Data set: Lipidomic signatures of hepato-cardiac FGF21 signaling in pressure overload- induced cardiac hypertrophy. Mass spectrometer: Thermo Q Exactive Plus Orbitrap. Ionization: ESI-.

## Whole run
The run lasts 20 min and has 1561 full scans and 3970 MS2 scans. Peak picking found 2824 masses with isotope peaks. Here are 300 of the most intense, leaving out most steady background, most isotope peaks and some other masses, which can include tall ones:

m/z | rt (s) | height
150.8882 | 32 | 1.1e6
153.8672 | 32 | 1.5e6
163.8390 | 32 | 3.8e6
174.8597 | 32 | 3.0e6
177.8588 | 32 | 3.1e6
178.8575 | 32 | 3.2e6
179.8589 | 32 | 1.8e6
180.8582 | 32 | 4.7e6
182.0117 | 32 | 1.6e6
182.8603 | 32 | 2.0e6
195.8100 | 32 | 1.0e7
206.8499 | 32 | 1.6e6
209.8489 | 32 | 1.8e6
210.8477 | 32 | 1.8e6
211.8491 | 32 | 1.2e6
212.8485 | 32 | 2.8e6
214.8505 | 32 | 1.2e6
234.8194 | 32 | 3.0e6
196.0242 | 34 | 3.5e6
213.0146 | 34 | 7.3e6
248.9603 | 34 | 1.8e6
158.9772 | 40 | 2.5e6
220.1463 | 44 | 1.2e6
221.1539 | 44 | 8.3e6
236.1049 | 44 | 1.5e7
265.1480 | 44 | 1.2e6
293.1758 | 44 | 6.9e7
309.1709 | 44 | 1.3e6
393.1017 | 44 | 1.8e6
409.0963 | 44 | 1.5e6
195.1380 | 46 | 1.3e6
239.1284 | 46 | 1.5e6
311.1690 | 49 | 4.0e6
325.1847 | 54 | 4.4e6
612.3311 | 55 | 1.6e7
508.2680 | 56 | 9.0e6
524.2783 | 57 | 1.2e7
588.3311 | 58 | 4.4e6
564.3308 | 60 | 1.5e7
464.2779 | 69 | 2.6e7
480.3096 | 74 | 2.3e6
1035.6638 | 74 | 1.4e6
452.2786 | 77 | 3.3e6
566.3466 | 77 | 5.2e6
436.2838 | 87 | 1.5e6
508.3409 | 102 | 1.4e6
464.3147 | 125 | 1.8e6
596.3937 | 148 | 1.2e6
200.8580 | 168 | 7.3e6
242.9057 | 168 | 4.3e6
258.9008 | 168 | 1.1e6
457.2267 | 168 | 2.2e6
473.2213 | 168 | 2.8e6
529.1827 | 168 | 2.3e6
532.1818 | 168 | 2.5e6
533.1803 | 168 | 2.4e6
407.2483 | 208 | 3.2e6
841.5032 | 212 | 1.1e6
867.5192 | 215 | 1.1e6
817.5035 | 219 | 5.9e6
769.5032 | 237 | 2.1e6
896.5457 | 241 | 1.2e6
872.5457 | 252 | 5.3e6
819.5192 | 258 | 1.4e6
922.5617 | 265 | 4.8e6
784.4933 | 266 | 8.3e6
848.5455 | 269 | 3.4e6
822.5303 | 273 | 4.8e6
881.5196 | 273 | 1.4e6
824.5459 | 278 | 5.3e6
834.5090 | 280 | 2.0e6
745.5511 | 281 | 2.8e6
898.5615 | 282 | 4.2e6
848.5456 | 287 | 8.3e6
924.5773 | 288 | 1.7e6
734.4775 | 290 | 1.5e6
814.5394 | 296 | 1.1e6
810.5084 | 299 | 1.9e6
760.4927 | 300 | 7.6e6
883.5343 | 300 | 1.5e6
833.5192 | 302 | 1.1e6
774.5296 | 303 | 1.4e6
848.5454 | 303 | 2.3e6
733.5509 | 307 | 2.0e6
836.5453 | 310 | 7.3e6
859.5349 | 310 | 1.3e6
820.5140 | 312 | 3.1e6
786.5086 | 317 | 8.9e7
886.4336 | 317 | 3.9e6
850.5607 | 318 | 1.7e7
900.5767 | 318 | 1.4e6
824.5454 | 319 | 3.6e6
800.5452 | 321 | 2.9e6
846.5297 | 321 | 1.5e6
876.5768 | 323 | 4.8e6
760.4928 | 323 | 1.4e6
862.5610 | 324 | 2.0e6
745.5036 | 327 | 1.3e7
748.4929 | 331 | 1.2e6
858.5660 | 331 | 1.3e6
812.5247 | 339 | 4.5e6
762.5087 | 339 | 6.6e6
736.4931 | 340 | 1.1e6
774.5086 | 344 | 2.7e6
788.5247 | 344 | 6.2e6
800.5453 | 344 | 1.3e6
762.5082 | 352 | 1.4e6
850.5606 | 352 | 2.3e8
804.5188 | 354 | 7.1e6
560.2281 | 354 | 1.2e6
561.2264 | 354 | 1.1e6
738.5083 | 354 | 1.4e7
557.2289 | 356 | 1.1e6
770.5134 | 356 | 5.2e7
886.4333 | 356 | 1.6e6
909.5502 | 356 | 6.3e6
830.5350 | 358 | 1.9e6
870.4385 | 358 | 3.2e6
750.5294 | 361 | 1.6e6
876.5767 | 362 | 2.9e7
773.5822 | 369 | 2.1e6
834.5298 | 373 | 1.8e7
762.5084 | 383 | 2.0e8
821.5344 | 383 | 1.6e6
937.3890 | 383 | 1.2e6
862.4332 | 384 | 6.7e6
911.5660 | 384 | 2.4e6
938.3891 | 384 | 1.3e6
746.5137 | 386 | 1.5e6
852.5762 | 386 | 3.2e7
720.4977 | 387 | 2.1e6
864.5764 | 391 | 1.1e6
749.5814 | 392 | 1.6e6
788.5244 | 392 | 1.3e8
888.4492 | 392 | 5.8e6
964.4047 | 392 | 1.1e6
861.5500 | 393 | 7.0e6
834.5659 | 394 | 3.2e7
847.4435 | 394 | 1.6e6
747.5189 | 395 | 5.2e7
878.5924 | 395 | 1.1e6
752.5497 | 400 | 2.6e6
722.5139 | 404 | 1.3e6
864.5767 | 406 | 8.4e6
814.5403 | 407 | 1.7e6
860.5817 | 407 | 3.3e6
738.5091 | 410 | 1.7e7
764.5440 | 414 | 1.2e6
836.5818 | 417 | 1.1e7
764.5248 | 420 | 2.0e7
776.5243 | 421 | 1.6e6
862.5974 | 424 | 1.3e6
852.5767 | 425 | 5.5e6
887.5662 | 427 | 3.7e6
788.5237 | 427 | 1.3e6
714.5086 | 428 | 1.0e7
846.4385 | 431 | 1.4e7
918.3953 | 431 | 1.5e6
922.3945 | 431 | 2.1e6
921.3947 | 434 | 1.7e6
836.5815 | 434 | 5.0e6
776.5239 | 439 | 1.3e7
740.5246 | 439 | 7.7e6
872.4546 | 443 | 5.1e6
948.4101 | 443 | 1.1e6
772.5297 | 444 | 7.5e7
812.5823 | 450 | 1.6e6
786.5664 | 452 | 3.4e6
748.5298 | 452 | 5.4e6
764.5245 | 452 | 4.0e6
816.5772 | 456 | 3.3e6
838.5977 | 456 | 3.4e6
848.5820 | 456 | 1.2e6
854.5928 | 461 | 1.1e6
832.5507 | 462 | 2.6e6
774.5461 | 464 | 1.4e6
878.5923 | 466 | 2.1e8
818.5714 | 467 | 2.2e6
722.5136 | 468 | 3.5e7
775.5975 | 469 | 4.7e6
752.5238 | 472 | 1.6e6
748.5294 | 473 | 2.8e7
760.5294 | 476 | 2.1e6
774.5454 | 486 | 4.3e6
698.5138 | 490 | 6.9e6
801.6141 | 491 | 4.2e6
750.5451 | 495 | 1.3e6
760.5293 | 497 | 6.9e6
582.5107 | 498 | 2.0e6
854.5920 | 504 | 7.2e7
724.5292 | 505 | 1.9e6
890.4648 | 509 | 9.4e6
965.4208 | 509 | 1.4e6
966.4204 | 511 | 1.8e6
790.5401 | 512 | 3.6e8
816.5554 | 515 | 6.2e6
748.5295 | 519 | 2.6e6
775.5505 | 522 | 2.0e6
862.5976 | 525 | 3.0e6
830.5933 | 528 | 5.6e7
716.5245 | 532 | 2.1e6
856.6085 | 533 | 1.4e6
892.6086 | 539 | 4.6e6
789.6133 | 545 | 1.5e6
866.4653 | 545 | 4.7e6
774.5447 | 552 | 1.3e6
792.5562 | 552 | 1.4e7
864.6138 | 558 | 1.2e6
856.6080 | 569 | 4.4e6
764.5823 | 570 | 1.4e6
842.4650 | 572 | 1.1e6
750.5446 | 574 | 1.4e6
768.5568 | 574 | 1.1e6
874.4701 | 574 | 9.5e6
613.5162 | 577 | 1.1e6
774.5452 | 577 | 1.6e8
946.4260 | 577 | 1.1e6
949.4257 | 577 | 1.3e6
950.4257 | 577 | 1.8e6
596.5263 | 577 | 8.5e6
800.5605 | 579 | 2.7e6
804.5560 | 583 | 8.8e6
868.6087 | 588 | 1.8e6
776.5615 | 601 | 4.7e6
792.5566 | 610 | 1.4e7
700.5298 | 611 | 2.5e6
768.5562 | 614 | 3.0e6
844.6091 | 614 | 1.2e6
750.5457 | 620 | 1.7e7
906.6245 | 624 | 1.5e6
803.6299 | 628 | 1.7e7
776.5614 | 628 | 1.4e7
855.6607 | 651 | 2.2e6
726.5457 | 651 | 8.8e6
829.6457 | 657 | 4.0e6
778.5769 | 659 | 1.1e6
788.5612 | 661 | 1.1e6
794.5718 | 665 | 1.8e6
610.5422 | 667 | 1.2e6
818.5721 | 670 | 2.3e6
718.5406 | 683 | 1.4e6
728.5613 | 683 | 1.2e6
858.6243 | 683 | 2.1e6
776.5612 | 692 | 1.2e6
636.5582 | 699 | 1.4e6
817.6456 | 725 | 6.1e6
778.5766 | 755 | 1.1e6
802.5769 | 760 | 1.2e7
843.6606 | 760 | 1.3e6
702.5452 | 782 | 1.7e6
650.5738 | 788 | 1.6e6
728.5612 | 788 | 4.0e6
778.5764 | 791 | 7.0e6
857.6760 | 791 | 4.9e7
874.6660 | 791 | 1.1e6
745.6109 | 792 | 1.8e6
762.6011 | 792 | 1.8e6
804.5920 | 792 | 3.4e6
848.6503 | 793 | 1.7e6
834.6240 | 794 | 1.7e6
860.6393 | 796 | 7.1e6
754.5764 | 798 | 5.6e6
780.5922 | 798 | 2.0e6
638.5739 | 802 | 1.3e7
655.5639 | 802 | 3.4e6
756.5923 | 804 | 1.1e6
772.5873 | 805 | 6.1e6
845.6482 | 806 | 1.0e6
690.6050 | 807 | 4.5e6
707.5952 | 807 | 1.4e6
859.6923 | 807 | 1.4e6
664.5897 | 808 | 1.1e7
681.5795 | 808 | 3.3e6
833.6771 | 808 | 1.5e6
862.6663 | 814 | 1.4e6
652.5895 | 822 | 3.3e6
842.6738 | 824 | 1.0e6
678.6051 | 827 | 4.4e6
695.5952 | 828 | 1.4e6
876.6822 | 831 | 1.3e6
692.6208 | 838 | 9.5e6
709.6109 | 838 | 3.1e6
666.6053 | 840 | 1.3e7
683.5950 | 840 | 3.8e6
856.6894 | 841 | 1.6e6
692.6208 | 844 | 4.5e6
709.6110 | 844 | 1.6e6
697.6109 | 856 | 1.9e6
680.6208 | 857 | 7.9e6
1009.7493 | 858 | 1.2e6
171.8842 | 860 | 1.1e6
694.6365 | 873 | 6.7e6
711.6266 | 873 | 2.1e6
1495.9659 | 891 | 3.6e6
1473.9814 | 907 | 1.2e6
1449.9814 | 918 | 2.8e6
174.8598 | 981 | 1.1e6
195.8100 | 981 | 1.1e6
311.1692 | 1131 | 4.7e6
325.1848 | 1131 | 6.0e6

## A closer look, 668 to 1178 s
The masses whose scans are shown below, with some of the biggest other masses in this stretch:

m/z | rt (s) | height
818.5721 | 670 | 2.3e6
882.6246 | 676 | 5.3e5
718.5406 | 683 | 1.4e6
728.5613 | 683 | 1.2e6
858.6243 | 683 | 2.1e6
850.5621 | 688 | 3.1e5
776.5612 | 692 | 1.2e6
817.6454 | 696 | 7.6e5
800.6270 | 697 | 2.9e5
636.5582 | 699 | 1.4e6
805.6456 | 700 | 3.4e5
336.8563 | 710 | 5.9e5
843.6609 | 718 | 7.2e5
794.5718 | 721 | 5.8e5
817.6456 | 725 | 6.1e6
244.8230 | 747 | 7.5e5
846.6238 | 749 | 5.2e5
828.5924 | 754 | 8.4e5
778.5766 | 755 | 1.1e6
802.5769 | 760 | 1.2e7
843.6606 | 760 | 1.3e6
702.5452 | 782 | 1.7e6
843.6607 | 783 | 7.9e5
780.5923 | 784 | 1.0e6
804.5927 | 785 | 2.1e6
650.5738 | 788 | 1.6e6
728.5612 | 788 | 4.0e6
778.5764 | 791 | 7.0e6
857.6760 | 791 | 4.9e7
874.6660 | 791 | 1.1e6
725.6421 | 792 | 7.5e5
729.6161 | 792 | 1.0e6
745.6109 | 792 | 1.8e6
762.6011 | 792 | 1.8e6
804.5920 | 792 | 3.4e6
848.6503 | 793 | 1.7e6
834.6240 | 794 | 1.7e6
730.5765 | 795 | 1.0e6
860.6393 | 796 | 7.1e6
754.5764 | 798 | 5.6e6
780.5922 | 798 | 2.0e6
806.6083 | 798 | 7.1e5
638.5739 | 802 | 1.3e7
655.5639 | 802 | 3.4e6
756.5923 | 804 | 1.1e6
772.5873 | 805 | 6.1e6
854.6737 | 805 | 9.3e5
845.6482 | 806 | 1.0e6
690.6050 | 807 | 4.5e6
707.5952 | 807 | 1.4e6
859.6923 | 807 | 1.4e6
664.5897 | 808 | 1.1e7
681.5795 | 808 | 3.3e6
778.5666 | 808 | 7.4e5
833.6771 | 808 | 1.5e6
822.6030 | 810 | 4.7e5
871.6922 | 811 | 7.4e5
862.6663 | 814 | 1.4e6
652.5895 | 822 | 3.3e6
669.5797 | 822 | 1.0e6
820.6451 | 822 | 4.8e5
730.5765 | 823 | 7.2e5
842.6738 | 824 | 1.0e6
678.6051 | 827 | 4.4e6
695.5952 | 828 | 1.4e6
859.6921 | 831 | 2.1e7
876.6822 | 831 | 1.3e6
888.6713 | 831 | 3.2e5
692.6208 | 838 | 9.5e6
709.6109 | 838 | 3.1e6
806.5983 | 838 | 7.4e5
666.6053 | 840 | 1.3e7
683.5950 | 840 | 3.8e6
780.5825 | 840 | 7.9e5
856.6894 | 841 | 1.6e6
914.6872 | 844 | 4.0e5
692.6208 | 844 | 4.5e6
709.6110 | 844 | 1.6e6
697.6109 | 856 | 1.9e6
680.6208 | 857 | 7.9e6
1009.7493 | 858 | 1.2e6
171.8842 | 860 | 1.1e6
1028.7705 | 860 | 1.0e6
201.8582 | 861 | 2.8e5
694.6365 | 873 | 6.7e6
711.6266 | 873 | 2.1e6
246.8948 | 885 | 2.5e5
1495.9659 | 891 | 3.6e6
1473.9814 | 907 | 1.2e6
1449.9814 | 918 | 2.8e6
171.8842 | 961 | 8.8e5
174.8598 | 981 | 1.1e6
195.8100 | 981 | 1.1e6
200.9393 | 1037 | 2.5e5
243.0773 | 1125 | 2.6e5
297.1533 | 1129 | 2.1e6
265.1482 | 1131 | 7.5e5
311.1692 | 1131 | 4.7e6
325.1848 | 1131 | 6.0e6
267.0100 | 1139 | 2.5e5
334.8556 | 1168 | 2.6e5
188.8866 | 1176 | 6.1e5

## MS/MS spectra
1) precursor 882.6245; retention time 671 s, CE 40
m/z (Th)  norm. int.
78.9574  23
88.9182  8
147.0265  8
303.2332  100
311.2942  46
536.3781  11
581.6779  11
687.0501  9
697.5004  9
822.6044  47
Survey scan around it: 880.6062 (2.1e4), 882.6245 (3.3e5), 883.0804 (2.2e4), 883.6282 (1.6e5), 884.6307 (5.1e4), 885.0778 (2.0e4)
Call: [M+HCOO]- of PC 20:0_20:4, C48H88NO8P (rule-based lipid annotation).
Annotated peaks: 303.2332 C20H31O2- | 697.5004 C36H74O10P-

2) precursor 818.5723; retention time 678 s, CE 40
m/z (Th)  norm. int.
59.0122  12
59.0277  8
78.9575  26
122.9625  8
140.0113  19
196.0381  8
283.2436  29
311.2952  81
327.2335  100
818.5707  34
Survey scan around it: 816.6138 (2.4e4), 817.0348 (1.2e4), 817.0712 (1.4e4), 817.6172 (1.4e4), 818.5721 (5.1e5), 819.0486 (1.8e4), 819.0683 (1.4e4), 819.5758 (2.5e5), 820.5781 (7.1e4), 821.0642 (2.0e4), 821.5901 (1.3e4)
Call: Level 3: PE 20:0_22:6 | C47H82NO8P | [M-H]-.
Annotated peaks: 140.0113 C2H7NO4P- | 196.0381 C5H11NO5P- | 283.2436 C21H31- | 311.2952 C20H39O2- | 327.2335 C22H31O2- | 818.5707 precursor

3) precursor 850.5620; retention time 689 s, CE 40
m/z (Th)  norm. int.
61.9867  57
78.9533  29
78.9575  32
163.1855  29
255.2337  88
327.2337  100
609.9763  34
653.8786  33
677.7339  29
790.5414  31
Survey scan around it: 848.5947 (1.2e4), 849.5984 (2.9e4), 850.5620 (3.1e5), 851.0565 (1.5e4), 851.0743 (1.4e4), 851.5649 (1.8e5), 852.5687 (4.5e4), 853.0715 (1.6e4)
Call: Lipid: PC 16:0_22:6 (C46H80NO8P, [M+HCOO]-).
Annotated peaks: 255.2337 C16H31O2- | 327.2337 C22H31O2- | 790.5414 C45H77NO8P-

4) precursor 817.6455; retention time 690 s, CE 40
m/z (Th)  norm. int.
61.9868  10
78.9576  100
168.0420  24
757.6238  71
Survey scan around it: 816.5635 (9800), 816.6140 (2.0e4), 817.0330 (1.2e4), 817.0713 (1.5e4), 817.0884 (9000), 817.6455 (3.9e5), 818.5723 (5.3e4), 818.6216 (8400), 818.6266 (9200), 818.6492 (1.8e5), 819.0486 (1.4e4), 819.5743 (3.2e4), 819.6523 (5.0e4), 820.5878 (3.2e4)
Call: [M+HCOO]- of SM 39:1;O2, C44H89N2O6P (rule-based lipid annotation).
Annotated peaks: 168.0420 C4H11NO4P- | 757.6238 C43H86N2O6P-

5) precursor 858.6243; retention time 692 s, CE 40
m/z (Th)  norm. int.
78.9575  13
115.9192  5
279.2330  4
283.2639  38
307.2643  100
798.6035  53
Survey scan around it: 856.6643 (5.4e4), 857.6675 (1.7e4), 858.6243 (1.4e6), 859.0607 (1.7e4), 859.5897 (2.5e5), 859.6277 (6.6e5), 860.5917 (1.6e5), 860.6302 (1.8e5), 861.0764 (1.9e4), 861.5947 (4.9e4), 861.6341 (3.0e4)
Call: PC 18:0_20:2, C46H88NO8P, [M+HCOO]-; phosphatidylcholine by its class-specific fragments.
Annotated peaks: 279.2330 C18H31O2- | 283.2639 C18H35O2- | 307.2643 C20H35O2- | 798.6035 C45H85NO8P-

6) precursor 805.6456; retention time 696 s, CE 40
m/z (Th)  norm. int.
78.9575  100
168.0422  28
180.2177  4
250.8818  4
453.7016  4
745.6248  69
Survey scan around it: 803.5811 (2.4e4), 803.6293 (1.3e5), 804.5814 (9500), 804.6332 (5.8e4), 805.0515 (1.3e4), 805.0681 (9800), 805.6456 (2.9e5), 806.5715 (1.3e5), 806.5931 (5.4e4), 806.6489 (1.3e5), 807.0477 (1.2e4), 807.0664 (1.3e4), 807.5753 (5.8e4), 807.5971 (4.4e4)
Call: Lipid: SM 38:0;O2 (C43H89N2O6P, [M+HCOO]-).
Annotated peaks: 168.0422 C4H11NO4P- | 745.6248 C42H86N2O6P-

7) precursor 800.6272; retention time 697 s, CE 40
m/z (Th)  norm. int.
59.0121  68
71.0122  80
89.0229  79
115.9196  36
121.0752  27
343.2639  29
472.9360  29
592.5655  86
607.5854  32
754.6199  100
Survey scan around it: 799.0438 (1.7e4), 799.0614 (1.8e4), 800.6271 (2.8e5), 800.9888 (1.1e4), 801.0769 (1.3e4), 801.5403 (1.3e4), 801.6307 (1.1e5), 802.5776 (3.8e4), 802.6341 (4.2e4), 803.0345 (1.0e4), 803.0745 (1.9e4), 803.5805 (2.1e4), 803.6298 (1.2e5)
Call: Composition C45H86NO10-; not identified further.

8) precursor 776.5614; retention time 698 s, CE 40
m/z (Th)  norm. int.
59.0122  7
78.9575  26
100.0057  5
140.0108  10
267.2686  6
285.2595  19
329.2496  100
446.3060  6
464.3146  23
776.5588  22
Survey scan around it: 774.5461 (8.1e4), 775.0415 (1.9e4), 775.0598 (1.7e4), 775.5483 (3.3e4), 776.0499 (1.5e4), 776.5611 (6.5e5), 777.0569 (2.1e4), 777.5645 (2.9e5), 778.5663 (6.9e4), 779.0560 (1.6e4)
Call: Ion C45H79NO7P-, likely [M-H]- of C45H80NO7P; structure open. Likely class: Glycerophospholipids.
Annotated peaks: 140.0108 C2H7NO4P- | 267.2686 C18H35O- | 285.2595 C21H33- | 329.2496 C22H33O2- | 464.3146 C23H47NO6P- | 776.5588 precursor

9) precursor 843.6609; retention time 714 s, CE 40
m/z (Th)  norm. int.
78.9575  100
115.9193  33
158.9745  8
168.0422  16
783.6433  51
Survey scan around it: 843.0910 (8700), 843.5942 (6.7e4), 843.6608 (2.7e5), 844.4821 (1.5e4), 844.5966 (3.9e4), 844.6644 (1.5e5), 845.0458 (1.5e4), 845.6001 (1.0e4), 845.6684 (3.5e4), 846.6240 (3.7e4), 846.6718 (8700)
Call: Composition C47H92N2O8P-; not identified further. Much of the strong signal is not assigned to this ion.

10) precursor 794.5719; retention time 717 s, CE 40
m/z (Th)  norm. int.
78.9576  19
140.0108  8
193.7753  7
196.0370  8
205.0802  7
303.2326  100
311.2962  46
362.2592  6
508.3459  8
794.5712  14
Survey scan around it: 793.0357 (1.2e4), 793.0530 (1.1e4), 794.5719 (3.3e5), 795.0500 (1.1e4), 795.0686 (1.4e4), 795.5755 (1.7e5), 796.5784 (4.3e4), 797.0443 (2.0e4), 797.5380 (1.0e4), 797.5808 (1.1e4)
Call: [M-H]- of PE 20:0_20:4, C45H82NO8P (rule-based lipid annotation).
Annotated peaks: 140.0108 C2H7NO4P- | 196.0370 C5H11NO5P- | 303.2326 C20H31O2- | 311.2962 C20H39O2- | 794.5712 precursor

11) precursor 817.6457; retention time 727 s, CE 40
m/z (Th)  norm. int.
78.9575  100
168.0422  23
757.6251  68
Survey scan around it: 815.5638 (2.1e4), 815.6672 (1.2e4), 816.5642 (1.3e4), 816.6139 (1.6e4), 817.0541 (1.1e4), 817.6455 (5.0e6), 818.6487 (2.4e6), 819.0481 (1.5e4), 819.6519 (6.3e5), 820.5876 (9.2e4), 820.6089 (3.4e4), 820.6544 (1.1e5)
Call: Level 3: SM 39:1;O2 | C44H89N2O6P | [M+HCOO]-. Sum composition; the individual chains are not resolved.
Annotated peaks: 168.0422 C4H11NO4P- | 757.6251 C43H86N2O6P-

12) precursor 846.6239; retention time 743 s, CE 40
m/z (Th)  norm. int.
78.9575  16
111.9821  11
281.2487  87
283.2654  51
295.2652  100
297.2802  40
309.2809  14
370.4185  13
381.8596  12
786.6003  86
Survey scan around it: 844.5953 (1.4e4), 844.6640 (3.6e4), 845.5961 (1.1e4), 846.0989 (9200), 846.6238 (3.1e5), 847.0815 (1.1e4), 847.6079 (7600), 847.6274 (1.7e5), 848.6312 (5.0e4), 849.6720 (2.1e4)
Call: [M+HCOO]- of PC 37:1, C45H88NO8P (rule-based lipid annotation). Sum composition; the individual chains are not resolved.
Annotated peaks: 281.2487 C18H33O2- | 297.2802 C19H37O2- | 786.6003 C44H85NO8P-

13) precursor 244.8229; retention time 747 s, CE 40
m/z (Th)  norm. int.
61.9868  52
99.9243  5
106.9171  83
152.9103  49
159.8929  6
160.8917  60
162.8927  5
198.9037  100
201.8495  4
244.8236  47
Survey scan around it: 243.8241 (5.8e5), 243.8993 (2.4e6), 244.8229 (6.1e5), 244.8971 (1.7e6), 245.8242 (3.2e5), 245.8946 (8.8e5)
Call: Reads as inorganic or metal-containing ion. The spectrum may be mixed.

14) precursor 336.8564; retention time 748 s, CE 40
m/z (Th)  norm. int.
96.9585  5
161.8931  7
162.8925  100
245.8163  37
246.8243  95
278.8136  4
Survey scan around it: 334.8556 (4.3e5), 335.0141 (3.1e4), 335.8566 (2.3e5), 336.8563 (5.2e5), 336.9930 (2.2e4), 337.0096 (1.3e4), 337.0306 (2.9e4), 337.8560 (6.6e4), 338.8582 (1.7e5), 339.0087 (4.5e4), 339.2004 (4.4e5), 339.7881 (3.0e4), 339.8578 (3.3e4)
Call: Reads as inorganic or metal-containing ion.

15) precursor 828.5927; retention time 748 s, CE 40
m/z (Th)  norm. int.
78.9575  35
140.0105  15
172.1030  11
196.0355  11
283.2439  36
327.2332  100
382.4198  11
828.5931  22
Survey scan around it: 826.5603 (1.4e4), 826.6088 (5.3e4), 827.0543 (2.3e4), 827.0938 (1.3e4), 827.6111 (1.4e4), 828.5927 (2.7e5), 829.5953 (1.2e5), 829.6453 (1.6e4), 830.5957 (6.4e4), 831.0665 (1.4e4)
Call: A weak lead: PE O-44:8, C49H84NO7P, [M-H]-.
Annotated peaks: 140.0105 C6H4O4-• | 283.2439 C21H31- | 327.2332 C22H31O2- | 828.5931 precursor

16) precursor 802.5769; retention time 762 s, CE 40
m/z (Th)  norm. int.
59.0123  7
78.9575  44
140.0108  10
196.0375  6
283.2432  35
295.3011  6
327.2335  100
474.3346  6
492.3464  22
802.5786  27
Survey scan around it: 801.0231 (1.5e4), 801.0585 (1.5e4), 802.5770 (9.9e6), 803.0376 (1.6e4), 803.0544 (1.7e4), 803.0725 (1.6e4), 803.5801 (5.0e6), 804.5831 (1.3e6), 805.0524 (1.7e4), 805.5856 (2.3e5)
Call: Ion C47H81NO7P-, likely [M-H]- of C47H82NO7P; structure open. Likely class: Glycerophospholipids.
Annotated peaks: 140.0108 C2H7NO4P- | 196.0375 C5H11NO5P- | 283.2432 C21H31- | 295.3011 C20H39O- | 327.2335 C22H31O2- | 474.3346 C25H49NO5P- | 802.5786 precursor

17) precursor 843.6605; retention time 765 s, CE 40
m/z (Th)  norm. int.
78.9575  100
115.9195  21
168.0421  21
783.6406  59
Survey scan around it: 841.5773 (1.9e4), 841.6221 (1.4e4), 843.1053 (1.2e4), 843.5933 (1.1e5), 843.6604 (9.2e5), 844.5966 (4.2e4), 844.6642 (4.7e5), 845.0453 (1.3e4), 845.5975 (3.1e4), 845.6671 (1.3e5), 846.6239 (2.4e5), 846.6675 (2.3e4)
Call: SM 41:2;O2, C46H91N2O6P, [M+HCOO]-; sphingomyelin by its class-specific fragments.
Annotated peaks: 168.0421 C4H11NO4P- | 783.6406 C45H88N2O6P-

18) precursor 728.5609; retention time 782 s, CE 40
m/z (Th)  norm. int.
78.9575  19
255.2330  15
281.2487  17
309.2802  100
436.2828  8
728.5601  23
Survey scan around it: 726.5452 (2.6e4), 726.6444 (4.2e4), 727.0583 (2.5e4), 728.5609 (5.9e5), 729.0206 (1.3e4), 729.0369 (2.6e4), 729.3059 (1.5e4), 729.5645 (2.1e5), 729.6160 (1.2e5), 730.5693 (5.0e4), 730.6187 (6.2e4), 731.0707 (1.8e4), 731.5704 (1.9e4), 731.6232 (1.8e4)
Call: [M-H]- of PE O-36:2, C41H80NO7P.
Annotated peaks: 255.2330 C16H31O2- | 281.2487 C18H33O2- | 309.2802 C20H37O2- | 436.2828 C21H43NO6P- | 728.5601 precursor

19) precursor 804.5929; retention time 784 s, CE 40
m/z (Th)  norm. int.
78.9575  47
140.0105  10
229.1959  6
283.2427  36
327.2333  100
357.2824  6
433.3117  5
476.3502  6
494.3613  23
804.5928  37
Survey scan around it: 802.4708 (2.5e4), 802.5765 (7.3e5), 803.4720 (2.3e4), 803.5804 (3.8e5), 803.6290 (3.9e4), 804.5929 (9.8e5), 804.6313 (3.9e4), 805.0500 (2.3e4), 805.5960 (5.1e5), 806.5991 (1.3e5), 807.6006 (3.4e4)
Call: Ion C47H83NO7P-, likely [M-H]- of C47H84NO7P; structure open. Likely class: Glycerophospholipids.
Chance of each structure for C47H85NO7P [M-H]-: CCCCCCCCCC=CC=CC=CC=CC=CC=CC(=O)OC(CCOCCCCCCCCCCCCCCCC)COP(=O)(O)OCC[N+](C)(C)C: 10% | not listed: 90%
Annotated peaks: 140.0105 C6H4O4-• | 229.1959 C17H25- | 283.2427 C21H31- | 327.2333 C22H31O2- | 433.3117 C30H41O2- | 476.3502 C25H51NO5P- | 494.3613 C25H53NO6P- | 804.5928 precursor

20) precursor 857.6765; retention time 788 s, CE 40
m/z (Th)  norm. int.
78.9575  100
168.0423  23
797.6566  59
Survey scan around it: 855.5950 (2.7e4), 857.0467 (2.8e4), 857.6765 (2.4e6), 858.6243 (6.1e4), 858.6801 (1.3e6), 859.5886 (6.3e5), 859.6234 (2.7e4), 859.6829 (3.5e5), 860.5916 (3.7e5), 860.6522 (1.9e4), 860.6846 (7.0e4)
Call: Fragments are those of a sphingomyelin. Mass fits SM 42:2;O2, C47H93N2O6P, as [M+HCOO]-.
Annotated peaks: 168.0423 C4H11NO4P-

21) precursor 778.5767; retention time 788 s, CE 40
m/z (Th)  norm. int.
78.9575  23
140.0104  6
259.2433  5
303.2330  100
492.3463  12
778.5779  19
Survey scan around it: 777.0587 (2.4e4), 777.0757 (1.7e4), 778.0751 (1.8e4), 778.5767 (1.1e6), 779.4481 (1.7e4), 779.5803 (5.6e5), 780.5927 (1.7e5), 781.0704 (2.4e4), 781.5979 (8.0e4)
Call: Ion C45H81NO7P-, likely [M-H]- of C45H82NO7P; structure open. Likely class: Glycerophospholipids.
Annotated peaks: 259.2433 C19H31- | 303.2330 C20H31O2- | 492.3463 C25H51NO6P- | 778.5779 precursor

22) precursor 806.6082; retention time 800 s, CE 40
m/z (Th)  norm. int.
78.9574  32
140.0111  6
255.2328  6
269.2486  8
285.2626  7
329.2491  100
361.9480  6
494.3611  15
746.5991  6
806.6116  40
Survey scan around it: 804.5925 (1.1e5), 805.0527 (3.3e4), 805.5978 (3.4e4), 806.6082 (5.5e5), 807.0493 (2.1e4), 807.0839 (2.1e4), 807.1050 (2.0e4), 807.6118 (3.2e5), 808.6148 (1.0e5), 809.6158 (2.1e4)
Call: Ion C47H85NO7P-, likely [M-H]- of C47H86NO7P; structure open. Likely class: Glycerophospholipids.
Annotated peaks: 140.0111 C2H7NO4P- | 255.2328 C16H31O2- | 269.2486 C17H33O2- | 329.2491 C22H33O2- | 494.3611 C25H53NO6P- | 806.6116 precursor

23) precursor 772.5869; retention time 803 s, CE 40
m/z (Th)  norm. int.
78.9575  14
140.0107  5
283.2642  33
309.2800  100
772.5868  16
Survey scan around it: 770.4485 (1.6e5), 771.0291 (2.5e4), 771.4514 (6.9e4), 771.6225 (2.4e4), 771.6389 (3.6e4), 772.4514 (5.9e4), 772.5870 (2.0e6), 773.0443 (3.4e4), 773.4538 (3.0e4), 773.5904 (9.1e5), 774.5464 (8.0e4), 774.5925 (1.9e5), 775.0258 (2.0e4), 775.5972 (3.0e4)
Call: Level 3: PE 18:0_20:1 | C43H84NO8P | [M-H]-.
Annotated peaks: 283.2642 C18H35O2- | 309.2800 C20H37O2- | 772.5868 precursor

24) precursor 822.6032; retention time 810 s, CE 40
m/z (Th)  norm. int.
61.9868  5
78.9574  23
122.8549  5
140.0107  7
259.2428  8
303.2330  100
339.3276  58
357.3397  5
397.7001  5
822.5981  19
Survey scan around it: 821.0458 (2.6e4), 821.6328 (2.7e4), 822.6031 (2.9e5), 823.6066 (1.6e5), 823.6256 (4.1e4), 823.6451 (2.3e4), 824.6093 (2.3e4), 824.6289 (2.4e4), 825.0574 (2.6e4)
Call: PE 20:4_22:0, C47H86NO8P, [M-H]-; phosphatidylethanolamine by its class-specific fragments.
Annotated peaks: 140.0107 C2H7NO4P- | 259.2428 C19H31- | 303.2330 C20H31O2- | 339.3276 C22H43O2- | 822.5981 precursor

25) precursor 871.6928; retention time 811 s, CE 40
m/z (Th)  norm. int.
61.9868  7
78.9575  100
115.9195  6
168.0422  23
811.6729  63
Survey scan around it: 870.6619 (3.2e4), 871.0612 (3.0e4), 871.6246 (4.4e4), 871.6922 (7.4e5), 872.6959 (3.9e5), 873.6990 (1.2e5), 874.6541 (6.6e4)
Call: [M+HCOO]- of SM 43:2;O2, C48H95N2O6P (rule-based lipid annotation).
Annotated peaks: 168.0422 C4H11NO4P-

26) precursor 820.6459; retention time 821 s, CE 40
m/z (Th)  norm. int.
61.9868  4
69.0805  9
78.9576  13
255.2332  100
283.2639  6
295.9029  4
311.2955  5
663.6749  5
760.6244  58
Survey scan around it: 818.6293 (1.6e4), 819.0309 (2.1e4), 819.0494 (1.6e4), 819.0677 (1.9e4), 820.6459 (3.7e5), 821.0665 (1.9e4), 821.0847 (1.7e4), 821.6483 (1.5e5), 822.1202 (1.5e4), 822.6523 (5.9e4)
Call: A weak lead: PC O-36:0, C44H90NO7P, [M+HCOO]-.
Annotated peaks: 255.2332 C16H31O2- | 283.2639 C18H35O2- | 311.2955 C20H39O2- | 760.6244 C43H87NO7P-

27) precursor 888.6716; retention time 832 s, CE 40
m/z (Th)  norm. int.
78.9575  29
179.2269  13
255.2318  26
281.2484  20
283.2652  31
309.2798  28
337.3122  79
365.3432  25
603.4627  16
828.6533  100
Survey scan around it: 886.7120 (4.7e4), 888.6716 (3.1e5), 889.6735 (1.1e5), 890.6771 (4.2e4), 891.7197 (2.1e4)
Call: Level 3: PC 40:1 | C48H94NO8P | [M+HCOO]-.
Annotated peaks: 255.2318 C16H31O2- | 281.2484 C18H33O2- | 309.2798 C20H37O2- | 365.3432 C24H45O2-

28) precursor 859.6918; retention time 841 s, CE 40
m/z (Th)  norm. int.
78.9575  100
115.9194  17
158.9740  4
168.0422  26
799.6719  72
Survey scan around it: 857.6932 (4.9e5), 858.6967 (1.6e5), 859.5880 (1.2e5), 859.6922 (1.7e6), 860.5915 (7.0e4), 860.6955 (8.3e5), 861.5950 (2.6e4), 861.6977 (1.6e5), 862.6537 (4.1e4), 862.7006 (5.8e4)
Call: SM 42:1;O2, C47H95N2O6P, [M+HCOO]-; sphingomyelin by its class-specific fragments.
Annotated peaks: 168.0422 C4H11NO4P- | 799.6719 C46H92N2O6P-

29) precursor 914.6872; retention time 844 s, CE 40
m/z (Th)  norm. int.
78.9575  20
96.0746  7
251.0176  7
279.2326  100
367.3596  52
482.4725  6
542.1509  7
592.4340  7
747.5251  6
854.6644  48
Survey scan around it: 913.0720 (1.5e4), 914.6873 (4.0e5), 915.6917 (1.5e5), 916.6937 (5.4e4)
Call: Lipid: PC 18:2_24:0 (C50H96NO8P, [M+HCOO]-).
Annotated peaks: 251.0176 C4H12O10P- | 279.2326 C18H31O2- | 482.4725 C34H60N- | 592.4340 C31H63NO7P- | 854.6644 C49H93NO8P-

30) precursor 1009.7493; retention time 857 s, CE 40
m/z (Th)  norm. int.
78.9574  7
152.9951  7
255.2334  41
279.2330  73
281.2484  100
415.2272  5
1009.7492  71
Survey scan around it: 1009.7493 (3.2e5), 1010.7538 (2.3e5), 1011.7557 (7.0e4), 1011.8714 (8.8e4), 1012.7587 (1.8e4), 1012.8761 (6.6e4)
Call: Ion C58H106O11P-, likely [M-H]- of C58H107O11P; structure open. Likely class: Glycerophospholipids.
Annotated peaks: 152.9951 C3H6O5P- | 255.2334 C16H31O2- | 279.2330 C18H31O2- | 281.2484 C18H33O2- | 415.2272 C28H31O3- | 1009.7492 precursor

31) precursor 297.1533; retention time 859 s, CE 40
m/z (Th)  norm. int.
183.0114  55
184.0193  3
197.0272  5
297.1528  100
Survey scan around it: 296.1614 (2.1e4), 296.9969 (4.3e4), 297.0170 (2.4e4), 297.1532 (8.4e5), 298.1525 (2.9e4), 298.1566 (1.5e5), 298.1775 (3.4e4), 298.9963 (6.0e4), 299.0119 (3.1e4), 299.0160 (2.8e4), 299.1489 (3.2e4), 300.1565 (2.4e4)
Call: Ion C16H25O3S-, likely [M-H]- of C16H26O3S; structure open. Likely class: Benzene and substituted derivatives.
Chance of each structure for C16H26O3S [M-H]-: 4-decan-3-ylbenzenesulfonic acid, CCCCCCCC(CC)c1ccc(S(=O)(=O)O)cc1: 19% | 4-decan-2-ylbenzenesulfonic acid, CCCCCCCCC(C)c1ccc(S(=O)(=O)O)cc1: 7% | 4-decylbenzenesulfonic acid, CCCCCCCCCCc1ccc(S(=O)(=O)O)cc1: 5% | 4-decan-5-ylbenzenesulfonic acid, CCCCCC(CCCC)c1ccc(S(=O)(=O)O)cc1: 4% | C10-LAS, CCCCCCC(CCC)c1ccc(S(=O)(=O)O)cc1: 4% | not listed: 61%
Annotated peaks: 183.0114 C8H7O3S- | 197.0272 C9H9O3S- | 297.1528 precursor

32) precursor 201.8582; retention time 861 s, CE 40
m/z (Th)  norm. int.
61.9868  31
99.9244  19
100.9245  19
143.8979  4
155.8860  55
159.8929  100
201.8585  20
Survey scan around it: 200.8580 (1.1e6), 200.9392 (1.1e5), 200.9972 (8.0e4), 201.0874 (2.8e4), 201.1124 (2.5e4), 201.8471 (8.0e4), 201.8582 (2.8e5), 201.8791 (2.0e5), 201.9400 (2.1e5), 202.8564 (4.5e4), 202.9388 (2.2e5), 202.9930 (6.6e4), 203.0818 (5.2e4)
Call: Reads as inorganic or metal-containing ion. The spectrum may be mixed.

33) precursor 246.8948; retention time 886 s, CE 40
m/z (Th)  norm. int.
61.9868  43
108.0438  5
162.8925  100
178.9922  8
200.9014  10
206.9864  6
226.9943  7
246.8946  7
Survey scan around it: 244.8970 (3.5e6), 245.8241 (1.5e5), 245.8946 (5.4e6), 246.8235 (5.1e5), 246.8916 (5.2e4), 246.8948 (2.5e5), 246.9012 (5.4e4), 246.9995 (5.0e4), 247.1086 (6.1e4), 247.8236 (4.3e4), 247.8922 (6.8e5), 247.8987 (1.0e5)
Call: Reads as inorganic or metal-containing ion. The spectrum may be mixed.

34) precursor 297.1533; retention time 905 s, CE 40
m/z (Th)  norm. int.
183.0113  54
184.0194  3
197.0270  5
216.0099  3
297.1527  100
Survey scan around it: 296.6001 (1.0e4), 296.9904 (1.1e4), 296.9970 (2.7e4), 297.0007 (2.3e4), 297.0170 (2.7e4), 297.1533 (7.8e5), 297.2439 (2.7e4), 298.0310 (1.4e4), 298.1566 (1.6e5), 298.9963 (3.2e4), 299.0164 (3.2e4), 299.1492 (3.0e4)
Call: Ion C16H25O3S-, likely [M-H]- of C16H26O3S; structure open. Likely class: Benzene and substituted derivatives.
Chance of each structure for C16H26O3S [M-H]-: 4-decan-3-ylbenzenesulfonic acid, CCCCCCCC(CC)c1ccc(S(=O)(=O)O)cc1: 19% | 4-decan-2-ylbenzenesulfonic acid, CCCCCCCCC(C)c1ccc(S(=O)(=O)O)cc1: 7% | 4-decylbenzenesulfonic acid, CCCCCCCCCCc1ccc(S(=O)(=O)O)cc1: 5% | 4-decan-5-ylbenzenesulfonic acid, CCCCCC(CCCC)c1ccc(S(=O)(=O)O)cc1: 4% | C10-LAS, CCCCCCC(CCC)c1ccc(S(=O)(=O)O)cc1: 4% | not listed: 61%
Annotated peaks: 183.0113 C8H7O3S- | 197.0270 C9H9O3S- | 297.1527 precursor

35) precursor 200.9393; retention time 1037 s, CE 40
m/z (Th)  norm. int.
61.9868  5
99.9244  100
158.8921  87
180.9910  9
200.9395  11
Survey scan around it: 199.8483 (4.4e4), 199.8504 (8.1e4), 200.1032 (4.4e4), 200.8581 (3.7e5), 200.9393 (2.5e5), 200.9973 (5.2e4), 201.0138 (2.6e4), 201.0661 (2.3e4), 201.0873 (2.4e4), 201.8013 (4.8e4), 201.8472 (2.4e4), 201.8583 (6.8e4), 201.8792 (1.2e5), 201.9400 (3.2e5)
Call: Reads as inorganic or metal-containing ion. The spectrum may be mixed.

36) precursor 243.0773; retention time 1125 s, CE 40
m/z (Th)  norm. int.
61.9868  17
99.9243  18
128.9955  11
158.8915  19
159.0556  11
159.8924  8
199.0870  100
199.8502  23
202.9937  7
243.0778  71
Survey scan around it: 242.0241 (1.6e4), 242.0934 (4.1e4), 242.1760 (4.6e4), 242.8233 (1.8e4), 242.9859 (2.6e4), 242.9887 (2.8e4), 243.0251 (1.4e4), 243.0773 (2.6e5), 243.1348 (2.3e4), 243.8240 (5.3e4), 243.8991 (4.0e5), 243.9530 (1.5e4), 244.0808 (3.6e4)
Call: Precursor loses CO2 to 199.0870. Ranked ion formulas (unconfirmed): C13H11N2O3- 0.50. If C13H11N2O3-: assigned ions: 199.0870 C12H11N2O-, 159.0556 C9H7N2O-. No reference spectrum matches.

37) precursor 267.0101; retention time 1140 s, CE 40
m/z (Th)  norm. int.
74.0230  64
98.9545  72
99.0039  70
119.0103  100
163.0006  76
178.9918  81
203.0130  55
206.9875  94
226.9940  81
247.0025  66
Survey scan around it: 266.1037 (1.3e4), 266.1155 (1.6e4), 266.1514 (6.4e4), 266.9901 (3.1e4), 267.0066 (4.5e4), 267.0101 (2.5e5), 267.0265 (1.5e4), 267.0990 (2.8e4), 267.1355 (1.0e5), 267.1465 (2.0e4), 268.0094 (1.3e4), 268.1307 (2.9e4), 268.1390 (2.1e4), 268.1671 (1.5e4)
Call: Ion formula probably C7H5F6O4-. The spectrum may be mixed.

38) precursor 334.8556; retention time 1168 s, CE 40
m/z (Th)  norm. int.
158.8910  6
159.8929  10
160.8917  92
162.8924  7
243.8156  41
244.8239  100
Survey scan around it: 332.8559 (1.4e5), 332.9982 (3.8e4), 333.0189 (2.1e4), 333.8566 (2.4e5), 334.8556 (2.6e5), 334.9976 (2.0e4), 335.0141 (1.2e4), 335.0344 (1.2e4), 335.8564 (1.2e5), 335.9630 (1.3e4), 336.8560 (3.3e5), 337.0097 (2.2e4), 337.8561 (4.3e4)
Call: Reads as inorganic or metal-containing ion.

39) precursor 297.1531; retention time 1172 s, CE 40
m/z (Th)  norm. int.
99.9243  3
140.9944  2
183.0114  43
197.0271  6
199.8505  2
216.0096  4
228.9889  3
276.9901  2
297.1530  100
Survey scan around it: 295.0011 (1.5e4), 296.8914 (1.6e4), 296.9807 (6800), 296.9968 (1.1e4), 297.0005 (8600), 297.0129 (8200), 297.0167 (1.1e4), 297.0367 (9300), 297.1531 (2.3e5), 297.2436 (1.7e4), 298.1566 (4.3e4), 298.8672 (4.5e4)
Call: Ranked ion formulas (unconfirmed): C16H25O3S- 0.26. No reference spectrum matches.

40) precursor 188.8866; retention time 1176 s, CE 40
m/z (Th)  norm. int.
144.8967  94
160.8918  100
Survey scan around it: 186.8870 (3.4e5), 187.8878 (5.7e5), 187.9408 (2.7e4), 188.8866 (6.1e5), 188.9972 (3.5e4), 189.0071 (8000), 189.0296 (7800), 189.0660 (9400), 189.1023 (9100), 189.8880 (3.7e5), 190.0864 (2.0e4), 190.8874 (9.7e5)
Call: Reads as inorganic or metal-containing ion.

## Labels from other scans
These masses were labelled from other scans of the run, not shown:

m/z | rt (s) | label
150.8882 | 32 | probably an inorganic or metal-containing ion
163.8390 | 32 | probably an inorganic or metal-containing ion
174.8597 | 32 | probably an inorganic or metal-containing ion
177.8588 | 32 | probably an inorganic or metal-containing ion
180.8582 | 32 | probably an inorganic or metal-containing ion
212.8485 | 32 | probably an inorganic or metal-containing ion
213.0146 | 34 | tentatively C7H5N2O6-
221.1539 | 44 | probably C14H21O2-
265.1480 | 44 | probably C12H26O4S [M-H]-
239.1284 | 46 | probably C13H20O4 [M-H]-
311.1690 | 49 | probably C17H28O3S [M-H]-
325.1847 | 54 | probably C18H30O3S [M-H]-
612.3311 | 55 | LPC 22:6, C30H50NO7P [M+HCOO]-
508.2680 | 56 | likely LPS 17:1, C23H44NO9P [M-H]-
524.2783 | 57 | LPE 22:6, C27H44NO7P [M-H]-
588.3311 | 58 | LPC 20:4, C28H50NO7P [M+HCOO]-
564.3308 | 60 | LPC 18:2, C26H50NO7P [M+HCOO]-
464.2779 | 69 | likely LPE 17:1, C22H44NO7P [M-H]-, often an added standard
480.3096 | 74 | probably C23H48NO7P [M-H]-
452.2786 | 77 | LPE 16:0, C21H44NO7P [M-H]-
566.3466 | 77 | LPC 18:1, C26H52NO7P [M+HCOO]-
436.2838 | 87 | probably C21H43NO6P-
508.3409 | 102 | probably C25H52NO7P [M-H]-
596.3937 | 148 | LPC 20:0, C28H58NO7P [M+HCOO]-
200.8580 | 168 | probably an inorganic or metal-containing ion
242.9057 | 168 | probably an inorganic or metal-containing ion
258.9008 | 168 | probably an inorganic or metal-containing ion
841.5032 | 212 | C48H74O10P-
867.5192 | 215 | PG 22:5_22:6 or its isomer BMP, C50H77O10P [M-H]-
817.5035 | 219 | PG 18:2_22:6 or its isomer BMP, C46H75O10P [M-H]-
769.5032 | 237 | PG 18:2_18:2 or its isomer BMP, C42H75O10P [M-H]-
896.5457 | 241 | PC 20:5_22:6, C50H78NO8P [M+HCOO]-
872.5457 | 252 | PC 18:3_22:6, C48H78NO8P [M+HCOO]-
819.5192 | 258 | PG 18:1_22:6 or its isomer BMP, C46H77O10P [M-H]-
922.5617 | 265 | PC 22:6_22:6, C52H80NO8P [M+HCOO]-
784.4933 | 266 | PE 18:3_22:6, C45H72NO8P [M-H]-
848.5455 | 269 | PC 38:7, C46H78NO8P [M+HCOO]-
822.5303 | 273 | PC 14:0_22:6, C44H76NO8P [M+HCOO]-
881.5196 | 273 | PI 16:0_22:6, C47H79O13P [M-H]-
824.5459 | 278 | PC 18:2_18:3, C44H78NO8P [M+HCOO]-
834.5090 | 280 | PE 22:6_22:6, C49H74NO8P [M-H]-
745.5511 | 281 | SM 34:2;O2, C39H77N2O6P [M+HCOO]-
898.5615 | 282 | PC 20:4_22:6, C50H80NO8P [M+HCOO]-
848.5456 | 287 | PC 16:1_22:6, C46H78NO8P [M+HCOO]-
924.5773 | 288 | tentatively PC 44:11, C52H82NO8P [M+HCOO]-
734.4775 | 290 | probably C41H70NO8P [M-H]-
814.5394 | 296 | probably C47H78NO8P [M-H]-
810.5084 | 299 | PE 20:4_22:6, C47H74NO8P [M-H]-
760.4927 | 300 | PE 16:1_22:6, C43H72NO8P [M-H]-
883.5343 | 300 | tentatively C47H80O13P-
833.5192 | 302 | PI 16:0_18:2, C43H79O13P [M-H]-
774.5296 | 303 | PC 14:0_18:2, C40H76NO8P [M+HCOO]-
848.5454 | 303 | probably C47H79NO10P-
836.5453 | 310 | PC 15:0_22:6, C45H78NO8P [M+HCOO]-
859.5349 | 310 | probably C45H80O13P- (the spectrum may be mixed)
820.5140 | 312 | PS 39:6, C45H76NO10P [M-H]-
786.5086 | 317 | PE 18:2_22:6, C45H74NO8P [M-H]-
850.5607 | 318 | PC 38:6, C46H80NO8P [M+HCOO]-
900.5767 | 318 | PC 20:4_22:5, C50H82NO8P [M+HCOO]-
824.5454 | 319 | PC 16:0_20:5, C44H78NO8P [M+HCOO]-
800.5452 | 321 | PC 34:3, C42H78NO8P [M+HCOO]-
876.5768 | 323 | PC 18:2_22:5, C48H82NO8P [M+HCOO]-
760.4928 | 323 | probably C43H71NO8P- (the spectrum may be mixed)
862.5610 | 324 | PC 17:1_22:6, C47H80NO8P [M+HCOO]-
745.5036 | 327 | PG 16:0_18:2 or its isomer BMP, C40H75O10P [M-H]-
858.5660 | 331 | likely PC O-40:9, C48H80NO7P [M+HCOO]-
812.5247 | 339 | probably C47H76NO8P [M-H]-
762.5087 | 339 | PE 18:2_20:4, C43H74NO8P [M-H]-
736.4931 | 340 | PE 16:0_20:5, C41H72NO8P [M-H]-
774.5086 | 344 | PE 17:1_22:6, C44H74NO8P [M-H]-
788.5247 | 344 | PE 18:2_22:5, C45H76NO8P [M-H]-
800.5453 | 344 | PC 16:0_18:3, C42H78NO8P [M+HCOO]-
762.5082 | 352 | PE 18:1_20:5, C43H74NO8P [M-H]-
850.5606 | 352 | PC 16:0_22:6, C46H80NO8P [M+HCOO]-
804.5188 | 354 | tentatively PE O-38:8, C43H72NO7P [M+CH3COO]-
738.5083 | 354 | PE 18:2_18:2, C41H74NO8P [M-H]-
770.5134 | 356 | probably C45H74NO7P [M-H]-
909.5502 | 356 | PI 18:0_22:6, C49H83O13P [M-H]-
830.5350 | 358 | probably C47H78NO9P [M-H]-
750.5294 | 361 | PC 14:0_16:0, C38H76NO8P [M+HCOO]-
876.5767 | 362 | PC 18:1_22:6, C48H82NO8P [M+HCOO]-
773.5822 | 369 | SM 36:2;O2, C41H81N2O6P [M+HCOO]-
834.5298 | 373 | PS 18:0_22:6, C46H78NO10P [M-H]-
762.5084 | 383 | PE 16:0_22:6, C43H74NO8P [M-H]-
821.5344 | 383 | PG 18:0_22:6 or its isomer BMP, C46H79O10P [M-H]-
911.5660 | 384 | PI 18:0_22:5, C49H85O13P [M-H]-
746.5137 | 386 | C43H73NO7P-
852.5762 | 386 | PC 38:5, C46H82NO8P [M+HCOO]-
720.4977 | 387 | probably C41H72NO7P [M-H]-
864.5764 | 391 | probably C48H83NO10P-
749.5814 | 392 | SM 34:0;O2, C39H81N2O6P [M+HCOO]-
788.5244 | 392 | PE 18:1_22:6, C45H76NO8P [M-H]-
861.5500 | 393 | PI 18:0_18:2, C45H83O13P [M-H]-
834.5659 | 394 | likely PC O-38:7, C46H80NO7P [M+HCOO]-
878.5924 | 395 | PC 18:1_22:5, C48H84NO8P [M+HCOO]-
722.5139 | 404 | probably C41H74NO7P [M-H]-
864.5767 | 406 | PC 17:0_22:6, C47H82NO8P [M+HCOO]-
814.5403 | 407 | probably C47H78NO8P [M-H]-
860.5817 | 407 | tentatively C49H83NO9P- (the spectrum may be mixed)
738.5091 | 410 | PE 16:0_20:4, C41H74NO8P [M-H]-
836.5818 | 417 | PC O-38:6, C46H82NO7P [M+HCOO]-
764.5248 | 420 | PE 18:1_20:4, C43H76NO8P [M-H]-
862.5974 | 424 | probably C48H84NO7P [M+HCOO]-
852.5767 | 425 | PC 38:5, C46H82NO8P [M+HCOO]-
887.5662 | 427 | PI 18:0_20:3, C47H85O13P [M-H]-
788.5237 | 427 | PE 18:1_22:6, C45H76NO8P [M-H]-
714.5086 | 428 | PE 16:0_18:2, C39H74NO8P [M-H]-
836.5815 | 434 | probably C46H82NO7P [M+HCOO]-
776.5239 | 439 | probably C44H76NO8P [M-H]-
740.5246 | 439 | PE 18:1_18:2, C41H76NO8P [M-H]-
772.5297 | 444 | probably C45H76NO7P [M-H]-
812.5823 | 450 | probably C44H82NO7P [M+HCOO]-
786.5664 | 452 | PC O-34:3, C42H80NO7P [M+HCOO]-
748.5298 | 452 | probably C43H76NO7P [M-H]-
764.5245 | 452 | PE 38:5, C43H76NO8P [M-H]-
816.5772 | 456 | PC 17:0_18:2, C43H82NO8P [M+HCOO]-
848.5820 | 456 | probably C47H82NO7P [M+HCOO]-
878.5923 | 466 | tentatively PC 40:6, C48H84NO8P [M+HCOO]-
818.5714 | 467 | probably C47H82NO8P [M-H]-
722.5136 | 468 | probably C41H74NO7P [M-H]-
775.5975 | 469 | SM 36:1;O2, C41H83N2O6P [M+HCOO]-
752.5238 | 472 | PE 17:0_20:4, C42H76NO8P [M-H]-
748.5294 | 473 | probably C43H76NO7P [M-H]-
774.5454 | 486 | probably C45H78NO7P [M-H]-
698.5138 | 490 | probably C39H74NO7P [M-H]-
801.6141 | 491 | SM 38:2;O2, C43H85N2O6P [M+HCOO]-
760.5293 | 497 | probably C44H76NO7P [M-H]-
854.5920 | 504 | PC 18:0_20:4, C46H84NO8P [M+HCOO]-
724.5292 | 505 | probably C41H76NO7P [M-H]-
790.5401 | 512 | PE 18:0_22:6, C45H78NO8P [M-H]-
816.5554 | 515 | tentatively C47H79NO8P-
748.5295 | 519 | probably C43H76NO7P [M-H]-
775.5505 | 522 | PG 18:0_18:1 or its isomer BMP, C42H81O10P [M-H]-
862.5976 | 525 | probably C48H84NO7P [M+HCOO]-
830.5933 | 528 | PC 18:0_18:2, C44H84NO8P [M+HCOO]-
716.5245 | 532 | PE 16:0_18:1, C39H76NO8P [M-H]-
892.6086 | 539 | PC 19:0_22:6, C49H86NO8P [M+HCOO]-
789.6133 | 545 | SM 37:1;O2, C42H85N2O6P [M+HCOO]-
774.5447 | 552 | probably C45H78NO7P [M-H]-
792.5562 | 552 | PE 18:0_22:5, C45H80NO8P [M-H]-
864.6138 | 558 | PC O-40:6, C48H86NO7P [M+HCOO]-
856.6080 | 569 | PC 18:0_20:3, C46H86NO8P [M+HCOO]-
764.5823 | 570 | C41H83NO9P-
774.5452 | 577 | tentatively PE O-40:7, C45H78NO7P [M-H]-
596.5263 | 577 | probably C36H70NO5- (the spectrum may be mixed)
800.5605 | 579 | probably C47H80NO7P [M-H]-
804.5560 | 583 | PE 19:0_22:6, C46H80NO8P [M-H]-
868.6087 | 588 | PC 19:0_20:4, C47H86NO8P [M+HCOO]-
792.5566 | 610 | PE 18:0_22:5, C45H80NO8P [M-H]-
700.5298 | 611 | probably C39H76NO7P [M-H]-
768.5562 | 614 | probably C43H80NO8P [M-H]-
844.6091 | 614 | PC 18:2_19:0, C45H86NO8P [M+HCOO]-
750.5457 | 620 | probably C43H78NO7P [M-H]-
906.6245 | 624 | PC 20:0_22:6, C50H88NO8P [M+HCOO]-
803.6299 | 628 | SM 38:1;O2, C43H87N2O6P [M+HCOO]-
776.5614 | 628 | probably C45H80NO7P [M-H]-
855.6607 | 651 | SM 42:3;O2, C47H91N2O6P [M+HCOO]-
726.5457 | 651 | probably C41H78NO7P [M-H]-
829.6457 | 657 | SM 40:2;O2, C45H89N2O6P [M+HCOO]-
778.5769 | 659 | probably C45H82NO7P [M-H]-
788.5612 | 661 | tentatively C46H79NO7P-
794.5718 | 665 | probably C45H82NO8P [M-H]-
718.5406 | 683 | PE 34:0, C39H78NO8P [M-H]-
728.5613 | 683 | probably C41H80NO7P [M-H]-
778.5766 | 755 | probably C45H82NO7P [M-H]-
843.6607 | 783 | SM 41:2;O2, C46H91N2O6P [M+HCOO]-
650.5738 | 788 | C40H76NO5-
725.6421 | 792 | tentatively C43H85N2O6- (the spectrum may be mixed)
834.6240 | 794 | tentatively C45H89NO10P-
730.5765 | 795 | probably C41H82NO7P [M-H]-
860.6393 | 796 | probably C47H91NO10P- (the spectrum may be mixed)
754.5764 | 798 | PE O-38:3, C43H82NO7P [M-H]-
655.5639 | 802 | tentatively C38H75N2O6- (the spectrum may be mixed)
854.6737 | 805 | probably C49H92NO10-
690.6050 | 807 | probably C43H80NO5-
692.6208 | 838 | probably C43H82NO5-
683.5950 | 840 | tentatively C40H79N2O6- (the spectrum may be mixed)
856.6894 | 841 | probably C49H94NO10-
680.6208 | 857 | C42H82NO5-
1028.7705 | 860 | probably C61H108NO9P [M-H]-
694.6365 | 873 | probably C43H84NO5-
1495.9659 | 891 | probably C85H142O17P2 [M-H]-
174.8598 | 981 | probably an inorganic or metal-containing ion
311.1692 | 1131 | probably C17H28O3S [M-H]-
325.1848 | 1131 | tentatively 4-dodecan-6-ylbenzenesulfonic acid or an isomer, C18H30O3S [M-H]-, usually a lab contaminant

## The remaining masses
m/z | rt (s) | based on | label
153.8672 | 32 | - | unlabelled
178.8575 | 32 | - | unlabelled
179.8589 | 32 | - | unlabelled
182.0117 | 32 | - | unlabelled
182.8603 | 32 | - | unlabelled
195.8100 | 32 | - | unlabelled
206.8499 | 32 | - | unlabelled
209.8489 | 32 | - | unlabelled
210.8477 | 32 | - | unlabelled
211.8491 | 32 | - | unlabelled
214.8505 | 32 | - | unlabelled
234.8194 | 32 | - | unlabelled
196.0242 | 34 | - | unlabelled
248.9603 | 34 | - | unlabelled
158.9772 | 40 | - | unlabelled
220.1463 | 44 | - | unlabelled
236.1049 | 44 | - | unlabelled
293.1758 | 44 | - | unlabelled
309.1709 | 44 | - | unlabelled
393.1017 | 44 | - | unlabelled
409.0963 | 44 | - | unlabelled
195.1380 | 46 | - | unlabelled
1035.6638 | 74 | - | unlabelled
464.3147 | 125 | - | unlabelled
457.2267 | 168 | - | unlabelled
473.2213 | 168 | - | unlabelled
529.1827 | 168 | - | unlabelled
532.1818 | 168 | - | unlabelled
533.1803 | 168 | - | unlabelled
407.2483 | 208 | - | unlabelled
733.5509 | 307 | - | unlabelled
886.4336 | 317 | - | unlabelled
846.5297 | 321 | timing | probably [M-H+HCOONa]- of the molecule that gives 824.5454 (PC 16:0_20:5)
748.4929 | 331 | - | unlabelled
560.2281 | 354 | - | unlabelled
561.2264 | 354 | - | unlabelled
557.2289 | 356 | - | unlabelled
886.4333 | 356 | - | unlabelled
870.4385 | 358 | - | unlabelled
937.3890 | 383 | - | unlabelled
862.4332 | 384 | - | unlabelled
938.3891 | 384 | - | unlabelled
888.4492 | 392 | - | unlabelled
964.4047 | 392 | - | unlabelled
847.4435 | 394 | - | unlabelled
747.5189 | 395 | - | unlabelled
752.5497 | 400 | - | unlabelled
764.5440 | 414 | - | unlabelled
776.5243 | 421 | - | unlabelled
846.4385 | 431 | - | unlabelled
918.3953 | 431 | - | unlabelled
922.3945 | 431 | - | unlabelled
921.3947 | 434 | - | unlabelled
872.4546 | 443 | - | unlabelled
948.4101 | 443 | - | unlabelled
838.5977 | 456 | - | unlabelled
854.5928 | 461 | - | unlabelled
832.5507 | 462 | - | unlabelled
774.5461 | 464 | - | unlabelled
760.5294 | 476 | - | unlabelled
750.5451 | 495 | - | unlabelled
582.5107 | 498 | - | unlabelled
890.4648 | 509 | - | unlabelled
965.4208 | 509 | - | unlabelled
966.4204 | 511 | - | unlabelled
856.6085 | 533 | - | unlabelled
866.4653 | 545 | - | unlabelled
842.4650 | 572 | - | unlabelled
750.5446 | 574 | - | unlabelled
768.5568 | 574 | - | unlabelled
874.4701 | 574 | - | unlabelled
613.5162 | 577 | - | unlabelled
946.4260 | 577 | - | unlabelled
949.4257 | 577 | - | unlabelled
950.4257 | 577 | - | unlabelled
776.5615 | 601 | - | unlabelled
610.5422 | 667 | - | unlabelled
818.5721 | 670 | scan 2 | PE 20:0_22:6, C47H82NO8P [M-H]-
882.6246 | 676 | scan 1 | PC 20:0_20:4, C48H88NO8P [M+HCOO]-
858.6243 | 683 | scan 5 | PC 18:0_20:2, C46H88NO8P [M+HCOO]-
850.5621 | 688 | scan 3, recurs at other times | PC 16:0_22:6, C46H80NO8P [M+HCOO]- (perhaps background, or a peak's tail)
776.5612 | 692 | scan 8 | probably C45H80NO7P [M-H]-
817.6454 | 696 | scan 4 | SM 39:1;O2, C44H89N2O6P [M+HCOO]-
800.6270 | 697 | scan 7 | probably C45H86NO10-
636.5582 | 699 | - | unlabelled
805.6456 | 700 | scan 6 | SM 38:0;O2, C43H89N2O6P [M+HCOO]-
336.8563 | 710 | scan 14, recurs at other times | probably an inorganic or metal-containing ion (perhaps background, or a peak's tail)
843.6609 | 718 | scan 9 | probably C47H92N2O8P- (the spectrum may be mixed)
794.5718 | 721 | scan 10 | PE 20:0_20:4, C45H82NO8P [M-H]-
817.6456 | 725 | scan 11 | SM 39:1;O2, C44H89N2O6P [M+HCOO]-
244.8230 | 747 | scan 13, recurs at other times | probably an inorganic or metal-containing ion (perhaps background, or a peak's tail)
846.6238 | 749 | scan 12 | PC 37:1, C45H88NO8P [M+HCOO]-
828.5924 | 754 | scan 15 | tentatively PE O-44:8, C49H84NO7P [M-H]-
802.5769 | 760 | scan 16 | probably C47H82NO7P [M-H]-
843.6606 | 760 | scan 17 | SM 41:2;O2, C46H91N2O6P [M+HCOO]-
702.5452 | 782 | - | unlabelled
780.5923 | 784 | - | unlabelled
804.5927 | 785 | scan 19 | probably C47H84NO7P [M-H]-
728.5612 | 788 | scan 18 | PE O-36:2, C41H80NO7P [M-H]-
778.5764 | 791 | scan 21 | probably C45H82NO7P [M-H]-
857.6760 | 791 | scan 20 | SM 42:2;O2, C47H93N2O6P [M+HCOO]-
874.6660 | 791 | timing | probably [M+NO3]- of the molecule that gives 857.6760 (SM 42:2;O2)
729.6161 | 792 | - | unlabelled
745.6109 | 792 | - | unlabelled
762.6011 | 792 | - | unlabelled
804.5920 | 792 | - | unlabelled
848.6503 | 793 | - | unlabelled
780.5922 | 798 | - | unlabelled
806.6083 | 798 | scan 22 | probably C47H86NO7P [M-H]-
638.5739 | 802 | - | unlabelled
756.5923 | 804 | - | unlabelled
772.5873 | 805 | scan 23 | PE 18:0_20:1, C43H84NO8P [M-H]-
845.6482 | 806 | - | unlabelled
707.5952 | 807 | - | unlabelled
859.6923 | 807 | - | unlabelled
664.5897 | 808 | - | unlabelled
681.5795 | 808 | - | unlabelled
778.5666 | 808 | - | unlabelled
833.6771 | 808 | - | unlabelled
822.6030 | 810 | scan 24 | PE 20:4_22:0, C47H86NO8P [M-H]-
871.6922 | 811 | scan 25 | SM 43:2;O2, C48H95N2O6P [M+HCOO]-
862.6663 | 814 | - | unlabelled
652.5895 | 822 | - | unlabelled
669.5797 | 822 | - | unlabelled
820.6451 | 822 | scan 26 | tentatively PC O-36:0, C44H90NO7P [M+HCOO]-
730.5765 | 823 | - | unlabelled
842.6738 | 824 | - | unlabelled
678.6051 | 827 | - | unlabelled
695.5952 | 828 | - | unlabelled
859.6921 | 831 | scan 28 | SM 42:1;O2, C47H95N2O6P [M+HCOO]-
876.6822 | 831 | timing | probably [M+NO3]- of the molecule that gives 859.6921 (SM 42:1;O2)
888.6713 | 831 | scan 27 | PC 40:1, C48H94NO8P [M+HCOO]-
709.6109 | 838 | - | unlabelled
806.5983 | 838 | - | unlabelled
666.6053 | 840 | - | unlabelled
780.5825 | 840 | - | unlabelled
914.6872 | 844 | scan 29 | PC 18:2_24:0, C50H96NO8P [M+HCOO]-
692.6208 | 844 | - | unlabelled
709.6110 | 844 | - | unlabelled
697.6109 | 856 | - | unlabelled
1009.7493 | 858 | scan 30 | probably C58H107O11P [M-H]-
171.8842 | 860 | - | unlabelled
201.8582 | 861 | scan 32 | probably an inorganic or metal-containing ion
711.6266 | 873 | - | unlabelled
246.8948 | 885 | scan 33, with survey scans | probably an isotope peak of 244.8970
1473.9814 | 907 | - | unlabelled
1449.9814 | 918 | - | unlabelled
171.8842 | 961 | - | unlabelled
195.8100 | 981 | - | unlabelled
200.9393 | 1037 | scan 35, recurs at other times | probably an inorganic or metal-containing ion (perhaps background, or a peak's tail)
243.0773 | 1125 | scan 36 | unlabelled
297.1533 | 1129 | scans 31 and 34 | probably C16H26O3S [M-H]-
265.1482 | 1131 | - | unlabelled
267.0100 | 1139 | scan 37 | tentatively C7H5F6O4- (the spectrum may be mixed)
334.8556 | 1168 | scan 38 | probably an inorganic or metal-containing ion
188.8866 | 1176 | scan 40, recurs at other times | probably an inorganic or metal-containing ion (perhaps background, or a peak's tail)

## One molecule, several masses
- At 319 s, 2 masses probably come from one molecule, PC 16:0_20:5 (C44H78NO8P): 824.5454 [M+HCOO]- and 846.5297 [M-H+HCOONa]-.
- At 791 s, 2 masses probably come from one molecule, SM 42:2;O2 (C47H93N2O6P): 857.6760 [M+HCOO]- and 874.6660 [M+NO3]-.
- At 831 s, 2 masses probably come from one molecule, SM 42:1;O2 (C47H95N2O6P): 859.6921 [M+HCOO]- and 876.6822 [M+NO3]-.